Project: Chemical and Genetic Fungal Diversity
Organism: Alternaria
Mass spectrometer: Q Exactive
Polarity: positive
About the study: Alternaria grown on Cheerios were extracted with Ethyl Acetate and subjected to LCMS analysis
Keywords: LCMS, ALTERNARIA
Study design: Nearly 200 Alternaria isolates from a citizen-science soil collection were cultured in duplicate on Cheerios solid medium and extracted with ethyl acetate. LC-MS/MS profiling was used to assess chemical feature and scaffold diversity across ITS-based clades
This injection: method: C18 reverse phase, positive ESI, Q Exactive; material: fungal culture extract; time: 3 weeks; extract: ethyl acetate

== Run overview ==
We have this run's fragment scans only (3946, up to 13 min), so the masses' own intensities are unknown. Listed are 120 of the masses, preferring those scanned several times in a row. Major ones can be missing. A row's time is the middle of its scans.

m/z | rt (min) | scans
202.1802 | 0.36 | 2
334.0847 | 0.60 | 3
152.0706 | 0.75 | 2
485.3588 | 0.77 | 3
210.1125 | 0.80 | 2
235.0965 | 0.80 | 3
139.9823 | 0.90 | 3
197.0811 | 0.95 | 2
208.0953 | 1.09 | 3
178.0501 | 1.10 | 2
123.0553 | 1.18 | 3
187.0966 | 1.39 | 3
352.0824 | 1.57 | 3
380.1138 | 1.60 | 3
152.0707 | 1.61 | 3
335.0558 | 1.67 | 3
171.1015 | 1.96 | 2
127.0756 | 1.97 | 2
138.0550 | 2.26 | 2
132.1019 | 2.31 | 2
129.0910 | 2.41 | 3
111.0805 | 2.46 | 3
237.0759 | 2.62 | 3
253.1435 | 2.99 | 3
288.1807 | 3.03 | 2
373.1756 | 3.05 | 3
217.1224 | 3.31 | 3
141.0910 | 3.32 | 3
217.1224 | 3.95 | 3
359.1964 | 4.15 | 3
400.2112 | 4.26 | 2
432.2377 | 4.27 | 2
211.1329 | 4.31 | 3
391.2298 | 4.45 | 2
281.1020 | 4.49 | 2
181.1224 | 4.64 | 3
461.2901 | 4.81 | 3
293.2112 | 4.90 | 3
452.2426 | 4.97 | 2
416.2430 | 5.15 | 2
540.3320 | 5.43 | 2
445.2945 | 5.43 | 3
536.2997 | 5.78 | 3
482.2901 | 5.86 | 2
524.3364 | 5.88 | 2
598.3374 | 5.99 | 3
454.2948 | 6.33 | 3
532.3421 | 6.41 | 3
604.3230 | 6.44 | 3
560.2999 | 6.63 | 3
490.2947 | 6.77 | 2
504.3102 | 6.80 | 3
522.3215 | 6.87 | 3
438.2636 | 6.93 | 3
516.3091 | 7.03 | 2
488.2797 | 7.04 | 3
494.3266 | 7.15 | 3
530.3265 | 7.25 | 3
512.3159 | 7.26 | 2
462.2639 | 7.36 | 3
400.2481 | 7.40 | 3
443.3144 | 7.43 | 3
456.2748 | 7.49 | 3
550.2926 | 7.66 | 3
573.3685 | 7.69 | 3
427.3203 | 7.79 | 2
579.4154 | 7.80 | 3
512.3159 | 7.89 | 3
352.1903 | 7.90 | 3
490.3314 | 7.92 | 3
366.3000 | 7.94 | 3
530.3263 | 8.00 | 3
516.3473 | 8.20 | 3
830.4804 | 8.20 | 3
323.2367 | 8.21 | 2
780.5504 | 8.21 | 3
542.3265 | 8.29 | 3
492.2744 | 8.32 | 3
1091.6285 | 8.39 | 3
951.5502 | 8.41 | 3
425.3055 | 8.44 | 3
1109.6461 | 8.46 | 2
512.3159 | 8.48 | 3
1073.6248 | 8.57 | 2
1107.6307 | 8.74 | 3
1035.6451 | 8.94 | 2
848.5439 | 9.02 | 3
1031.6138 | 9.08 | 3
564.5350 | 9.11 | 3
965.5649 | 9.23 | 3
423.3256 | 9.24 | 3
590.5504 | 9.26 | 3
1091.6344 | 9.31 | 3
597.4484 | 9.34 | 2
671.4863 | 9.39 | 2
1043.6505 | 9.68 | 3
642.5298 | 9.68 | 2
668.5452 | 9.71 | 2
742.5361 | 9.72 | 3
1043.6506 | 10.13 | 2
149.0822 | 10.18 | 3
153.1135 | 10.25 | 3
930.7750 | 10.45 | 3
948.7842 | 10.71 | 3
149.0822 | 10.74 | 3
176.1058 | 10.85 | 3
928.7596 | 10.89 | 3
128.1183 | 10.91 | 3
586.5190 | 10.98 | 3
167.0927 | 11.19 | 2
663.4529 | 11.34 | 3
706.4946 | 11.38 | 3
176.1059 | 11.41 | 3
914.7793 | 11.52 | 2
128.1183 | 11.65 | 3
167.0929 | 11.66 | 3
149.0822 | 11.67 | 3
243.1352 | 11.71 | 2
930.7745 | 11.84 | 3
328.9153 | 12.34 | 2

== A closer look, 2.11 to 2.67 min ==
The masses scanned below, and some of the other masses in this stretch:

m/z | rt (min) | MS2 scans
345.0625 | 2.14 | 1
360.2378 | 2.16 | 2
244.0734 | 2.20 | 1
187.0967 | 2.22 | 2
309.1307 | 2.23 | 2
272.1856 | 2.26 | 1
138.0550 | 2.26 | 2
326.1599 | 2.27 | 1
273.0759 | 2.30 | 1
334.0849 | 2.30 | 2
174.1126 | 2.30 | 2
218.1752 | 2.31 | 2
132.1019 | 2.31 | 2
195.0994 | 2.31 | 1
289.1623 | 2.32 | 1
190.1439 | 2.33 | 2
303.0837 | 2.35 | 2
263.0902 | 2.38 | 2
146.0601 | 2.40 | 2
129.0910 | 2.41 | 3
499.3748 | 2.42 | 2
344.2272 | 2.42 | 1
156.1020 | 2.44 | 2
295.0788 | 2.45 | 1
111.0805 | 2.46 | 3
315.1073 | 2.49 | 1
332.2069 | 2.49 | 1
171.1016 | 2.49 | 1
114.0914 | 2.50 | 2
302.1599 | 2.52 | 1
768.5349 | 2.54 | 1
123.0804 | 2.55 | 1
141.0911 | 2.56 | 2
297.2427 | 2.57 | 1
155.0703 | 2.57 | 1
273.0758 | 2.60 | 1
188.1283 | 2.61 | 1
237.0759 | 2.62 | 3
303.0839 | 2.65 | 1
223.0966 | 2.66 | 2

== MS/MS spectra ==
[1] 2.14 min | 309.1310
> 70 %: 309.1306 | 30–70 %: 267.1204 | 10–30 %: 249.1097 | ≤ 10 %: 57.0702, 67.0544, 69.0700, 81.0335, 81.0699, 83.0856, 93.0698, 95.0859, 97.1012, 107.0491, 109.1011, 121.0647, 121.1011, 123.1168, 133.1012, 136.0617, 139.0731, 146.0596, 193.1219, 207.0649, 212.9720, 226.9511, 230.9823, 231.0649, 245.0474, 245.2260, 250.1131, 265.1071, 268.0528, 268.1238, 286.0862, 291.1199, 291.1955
Likely formula C14H22O6 ([M+Na]+, ion C14H22NaO6+).

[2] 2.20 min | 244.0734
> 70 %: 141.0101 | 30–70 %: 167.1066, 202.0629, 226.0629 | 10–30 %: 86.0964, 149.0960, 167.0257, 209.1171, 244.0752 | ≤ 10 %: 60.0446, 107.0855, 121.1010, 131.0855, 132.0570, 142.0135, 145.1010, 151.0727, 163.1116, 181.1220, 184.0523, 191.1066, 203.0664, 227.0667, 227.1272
Likely formula C11H14ClNO3 ([M+H]+, ion C11H15ClNO3+).

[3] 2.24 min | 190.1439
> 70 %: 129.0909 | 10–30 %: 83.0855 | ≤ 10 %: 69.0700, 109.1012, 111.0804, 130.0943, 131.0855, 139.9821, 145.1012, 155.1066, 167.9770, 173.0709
Likely formula C9H16O3 ([M+NH4]+, ion C9H20NO3+).

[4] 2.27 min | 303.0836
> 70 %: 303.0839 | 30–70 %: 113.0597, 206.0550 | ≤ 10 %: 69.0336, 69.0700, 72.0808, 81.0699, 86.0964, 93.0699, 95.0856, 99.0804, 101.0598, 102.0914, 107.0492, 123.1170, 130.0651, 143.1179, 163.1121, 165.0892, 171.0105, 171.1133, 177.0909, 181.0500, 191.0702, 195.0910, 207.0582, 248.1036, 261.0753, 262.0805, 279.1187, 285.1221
Likely formula C14H16O6 ([M+Na]+, ion C14H16NaO6+).

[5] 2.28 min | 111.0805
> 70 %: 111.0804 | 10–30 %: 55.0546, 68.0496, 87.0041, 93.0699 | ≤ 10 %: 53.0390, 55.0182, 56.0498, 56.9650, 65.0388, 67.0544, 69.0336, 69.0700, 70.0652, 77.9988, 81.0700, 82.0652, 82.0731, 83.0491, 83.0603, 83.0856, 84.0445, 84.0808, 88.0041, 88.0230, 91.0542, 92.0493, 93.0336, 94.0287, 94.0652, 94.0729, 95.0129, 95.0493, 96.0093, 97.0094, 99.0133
Losses from the precursor: H2O to 93.0699, CO to 83.0856, C2H4 to 83.0491, C2H2O to 69.0700. Likely formula C7H10O ([M+H]+, ion C7H11O+).

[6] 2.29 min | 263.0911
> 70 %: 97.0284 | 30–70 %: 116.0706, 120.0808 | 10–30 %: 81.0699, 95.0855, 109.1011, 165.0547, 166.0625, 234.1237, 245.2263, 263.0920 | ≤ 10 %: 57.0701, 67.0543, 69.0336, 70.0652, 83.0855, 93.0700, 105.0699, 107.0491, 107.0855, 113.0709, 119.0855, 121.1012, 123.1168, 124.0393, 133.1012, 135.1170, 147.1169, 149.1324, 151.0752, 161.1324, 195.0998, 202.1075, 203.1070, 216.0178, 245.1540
Fragments with one fitting formula: 120.0808 C8H10N+, 116.0706 C5H10NO2+, 97.0284 C5H5O2+, 95.0855 C7H11+, 81.0699 C6H9+. Commonly read as 120.0808 (phenylalanine immonium), though other structures fit.

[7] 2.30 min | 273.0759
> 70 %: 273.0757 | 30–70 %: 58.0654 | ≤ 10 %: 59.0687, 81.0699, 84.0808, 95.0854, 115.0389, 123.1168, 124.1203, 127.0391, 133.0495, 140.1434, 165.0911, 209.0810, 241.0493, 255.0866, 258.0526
Best ion formula, uncertain: C15H13O5+.

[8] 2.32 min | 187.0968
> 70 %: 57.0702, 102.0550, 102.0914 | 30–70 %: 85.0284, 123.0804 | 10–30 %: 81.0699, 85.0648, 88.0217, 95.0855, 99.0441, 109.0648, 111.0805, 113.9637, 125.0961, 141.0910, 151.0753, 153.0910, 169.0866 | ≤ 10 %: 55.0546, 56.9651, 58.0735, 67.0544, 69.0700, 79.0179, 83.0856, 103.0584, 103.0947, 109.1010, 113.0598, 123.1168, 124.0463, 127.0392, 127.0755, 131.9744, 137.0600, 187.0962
Losses from the precursor: H2O to 169.0866, 2 H2O to 151.0753, CH2O2 to 141.0910, CH2O2 + H2O to 123.0804. Best ion formula, uncertain: C9H15O4+.

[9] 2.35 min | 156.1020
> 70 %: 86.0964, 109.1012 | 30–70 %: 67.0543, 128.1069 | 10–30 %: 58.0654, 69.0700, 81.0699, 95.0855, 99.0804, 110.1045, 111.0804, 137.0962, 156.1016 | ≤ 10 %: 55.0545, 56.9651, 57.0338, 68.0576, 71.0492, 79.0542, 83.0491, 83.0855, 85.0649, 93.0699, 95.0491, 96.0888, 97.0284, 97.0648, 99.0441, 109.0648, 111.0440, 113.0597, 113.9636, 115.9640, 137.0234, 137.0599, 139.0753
Losses from the precursor: CO to 128.1069, CH3NO to 111.0804, C2H5NO2 to 81.0699. Ion formula C8H14NO2+; adduct and structure open.

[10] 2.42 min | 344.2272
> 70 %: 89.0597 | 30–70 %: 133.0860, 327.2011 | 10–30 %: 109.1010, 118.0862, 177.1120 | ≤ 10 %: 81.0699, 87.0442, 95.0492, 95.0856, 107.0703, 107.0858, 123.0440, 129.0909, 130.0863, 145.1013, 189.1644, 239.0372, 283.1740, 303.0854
Ion formula C14H34NO8+; adduct and structure open. Class: Organooxygen compounds.

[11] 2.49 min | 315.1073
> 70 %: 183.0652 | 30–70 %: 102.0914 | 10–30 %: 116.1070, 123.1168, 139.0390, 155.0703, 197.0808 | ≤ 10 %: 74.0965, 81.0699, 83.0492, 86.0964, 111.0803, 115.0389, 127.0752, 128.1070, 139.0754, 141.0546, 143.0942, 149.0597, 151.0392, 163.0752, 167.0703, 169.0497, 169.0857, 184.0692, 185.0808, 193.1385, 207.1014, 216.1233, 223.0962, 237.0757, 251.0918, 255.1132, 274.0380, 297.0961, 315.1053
Likely formula C14H18O8 ([M+H]+, ion C14H19O8+).

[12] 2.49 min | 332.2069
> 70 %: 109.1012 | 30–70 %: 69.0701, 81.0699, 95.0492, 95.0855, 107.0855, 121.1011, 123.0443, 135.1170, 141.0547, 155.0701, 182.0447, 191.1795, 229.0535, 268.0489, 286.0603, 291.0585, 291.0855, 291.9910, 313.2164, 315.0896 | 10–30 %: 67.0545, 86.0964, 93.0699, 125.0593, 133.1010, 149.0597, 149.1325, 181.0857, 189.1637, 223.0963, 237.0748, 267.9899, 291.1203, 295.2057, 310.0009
Best ion formula, uncertain: C16H30NO6+.

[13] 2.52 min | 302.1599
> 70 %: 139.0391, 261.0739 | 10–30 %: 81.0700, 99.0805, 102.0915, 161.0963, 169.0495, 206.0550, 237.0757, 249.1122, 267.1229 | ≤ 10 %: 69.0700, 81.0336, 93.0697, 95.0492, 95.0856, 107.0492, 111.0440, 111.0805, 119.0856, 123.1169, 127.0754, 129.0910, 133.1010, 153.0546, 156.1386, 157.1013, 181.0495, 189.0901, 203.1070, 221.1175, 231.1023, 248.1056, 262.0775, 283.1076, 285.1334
Losses from the precursor: H2O + NH3 to 267.1229, C8H13NO5 to 99.0805. Best ion formula, uncertain: C14H24NO6+.

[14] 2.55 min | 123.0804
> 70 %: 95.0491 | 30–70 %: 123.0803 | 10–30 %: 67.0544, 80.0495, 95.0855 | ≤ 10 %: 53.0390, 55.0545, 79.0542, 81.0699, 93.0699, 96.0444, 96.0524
Ion formula C8H11O+; adduct and structure open.

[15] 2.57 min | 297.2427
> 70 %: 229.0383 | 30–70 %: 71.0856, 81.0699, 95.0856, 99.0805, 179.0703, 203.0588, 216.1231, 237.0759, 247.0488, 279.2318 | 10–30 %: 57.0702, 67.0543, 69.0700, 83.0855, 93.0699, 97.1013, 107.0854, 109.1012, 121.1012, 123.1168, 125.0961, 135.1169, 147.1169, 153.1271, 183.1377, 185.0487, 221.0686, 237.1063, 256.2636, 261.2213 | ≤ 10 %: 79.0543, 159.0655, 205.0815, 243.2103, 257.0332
Losses from the precursor: H2O to 279.2318, 2 H2O to 261.2213. Likely formula C18H32O3 ([M+H]+, ion C18H33O3+).

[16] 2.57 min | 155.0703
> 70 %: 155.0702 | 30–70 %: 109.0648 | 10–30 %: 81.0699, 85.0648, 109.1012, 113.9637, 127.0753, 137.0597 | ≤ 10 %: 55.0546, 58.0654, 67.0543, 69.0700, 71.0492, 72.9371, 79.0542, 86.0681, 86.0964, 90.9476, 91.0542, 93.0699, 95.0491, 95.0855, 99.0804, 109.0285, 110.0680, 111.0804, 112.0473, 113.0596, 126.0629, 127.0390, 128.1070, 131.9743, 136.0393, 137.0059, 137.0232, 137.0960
Ion formula C8H11O3+; adduct and structure open.

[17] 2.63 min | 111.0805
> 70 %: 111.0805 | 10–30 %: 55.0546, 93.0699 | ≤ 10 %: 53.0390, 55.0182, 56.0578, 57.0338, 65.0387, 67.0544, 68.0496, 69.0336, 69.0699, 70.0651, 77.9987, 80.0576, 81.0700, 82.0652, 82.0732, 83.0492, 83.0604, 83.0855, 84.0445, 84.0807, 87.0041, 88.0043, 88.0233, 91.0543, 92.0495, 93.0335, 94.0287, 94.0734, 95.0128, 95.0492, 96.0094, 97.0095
Losses from the precursor: H2O to 93.0699, CO to 83.0855, C2H4 to 83.0492, C4H8 to 55.0182. Likely formula C7H10O ([M+H]+, ion C7H11O+).

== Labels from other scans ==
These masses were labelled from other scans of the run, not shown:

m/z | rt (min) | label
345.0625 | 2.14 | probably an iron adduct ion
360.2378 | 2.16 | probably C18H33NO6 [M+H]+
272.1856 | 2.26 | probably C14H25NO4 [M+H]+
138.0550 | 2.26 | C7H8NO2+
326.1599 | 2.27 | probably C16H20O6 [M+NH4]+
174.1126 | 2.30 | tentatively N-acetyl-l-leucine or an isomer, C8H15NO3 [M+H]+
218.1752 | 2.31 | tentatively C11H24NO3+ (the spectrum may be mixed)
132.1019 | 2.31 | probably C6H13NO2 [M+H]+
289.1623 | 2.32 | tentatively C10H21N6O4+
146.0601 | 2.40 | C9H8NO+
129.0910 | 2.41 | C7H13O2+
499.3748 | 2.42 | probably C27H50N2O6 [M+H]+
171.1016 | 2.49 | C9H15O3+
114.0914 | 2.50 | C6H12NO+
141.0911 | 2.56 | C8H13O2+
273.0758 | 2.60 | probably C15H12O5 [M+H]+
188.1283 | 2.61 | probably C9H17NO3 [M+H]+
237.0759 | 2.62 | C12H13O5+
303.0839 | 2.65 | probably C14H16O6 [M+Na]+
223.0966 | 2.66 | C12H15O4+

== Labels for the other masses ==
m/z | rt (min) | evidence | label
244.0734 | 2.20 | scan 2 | probably C11H14ClNO3 [M+H]+
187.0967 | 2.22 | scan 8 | tentatively C9H15O4+
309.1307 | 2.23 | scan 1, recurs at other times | probably C14H22O6 [M+Na]+ (perhaps background, or a peak's tail)
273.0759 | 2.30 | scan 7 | tentatively C15H13O5+
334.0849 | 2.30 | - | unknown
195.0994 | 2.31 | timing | probably [M+Na]+ of the molecule that gives 190.1439 (C9H16O3)
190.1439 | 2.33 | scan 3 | probably C9H16O3 [M+NH4]+
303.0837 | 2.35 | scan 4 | probably C14H16O6 [M+Na]+
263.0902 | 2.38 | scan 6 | unknown
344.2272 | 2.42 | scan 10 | C14H34NO8+
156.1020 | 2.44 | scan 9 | C8H14NO2+
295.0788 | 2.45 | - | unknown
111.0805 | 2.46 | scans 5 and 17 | probably C7H10O [M+H]+
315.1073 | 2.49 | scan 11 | probably C14H18O8 [M+H]+
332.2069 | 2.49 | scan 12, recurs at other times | tentatively C16H30NO6+ (perhaps background, or a peak's tail)
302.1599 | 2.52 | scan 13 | tentatively C14H24NO6+
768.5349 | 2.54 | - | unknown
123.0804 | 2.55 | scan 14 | C8H11O+
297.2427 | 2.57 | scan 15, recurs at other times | probably C18H32O3 [M+H]+ (perhaps background, or a peak's tail)
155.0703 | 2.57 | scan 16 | C8H11O3+

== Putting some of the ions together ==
- At 2.33 min, 2 masses probably come from one molecule, C9H16O3: 190.1439 [M+NH4]+ and 195.0994 [M+Na]+.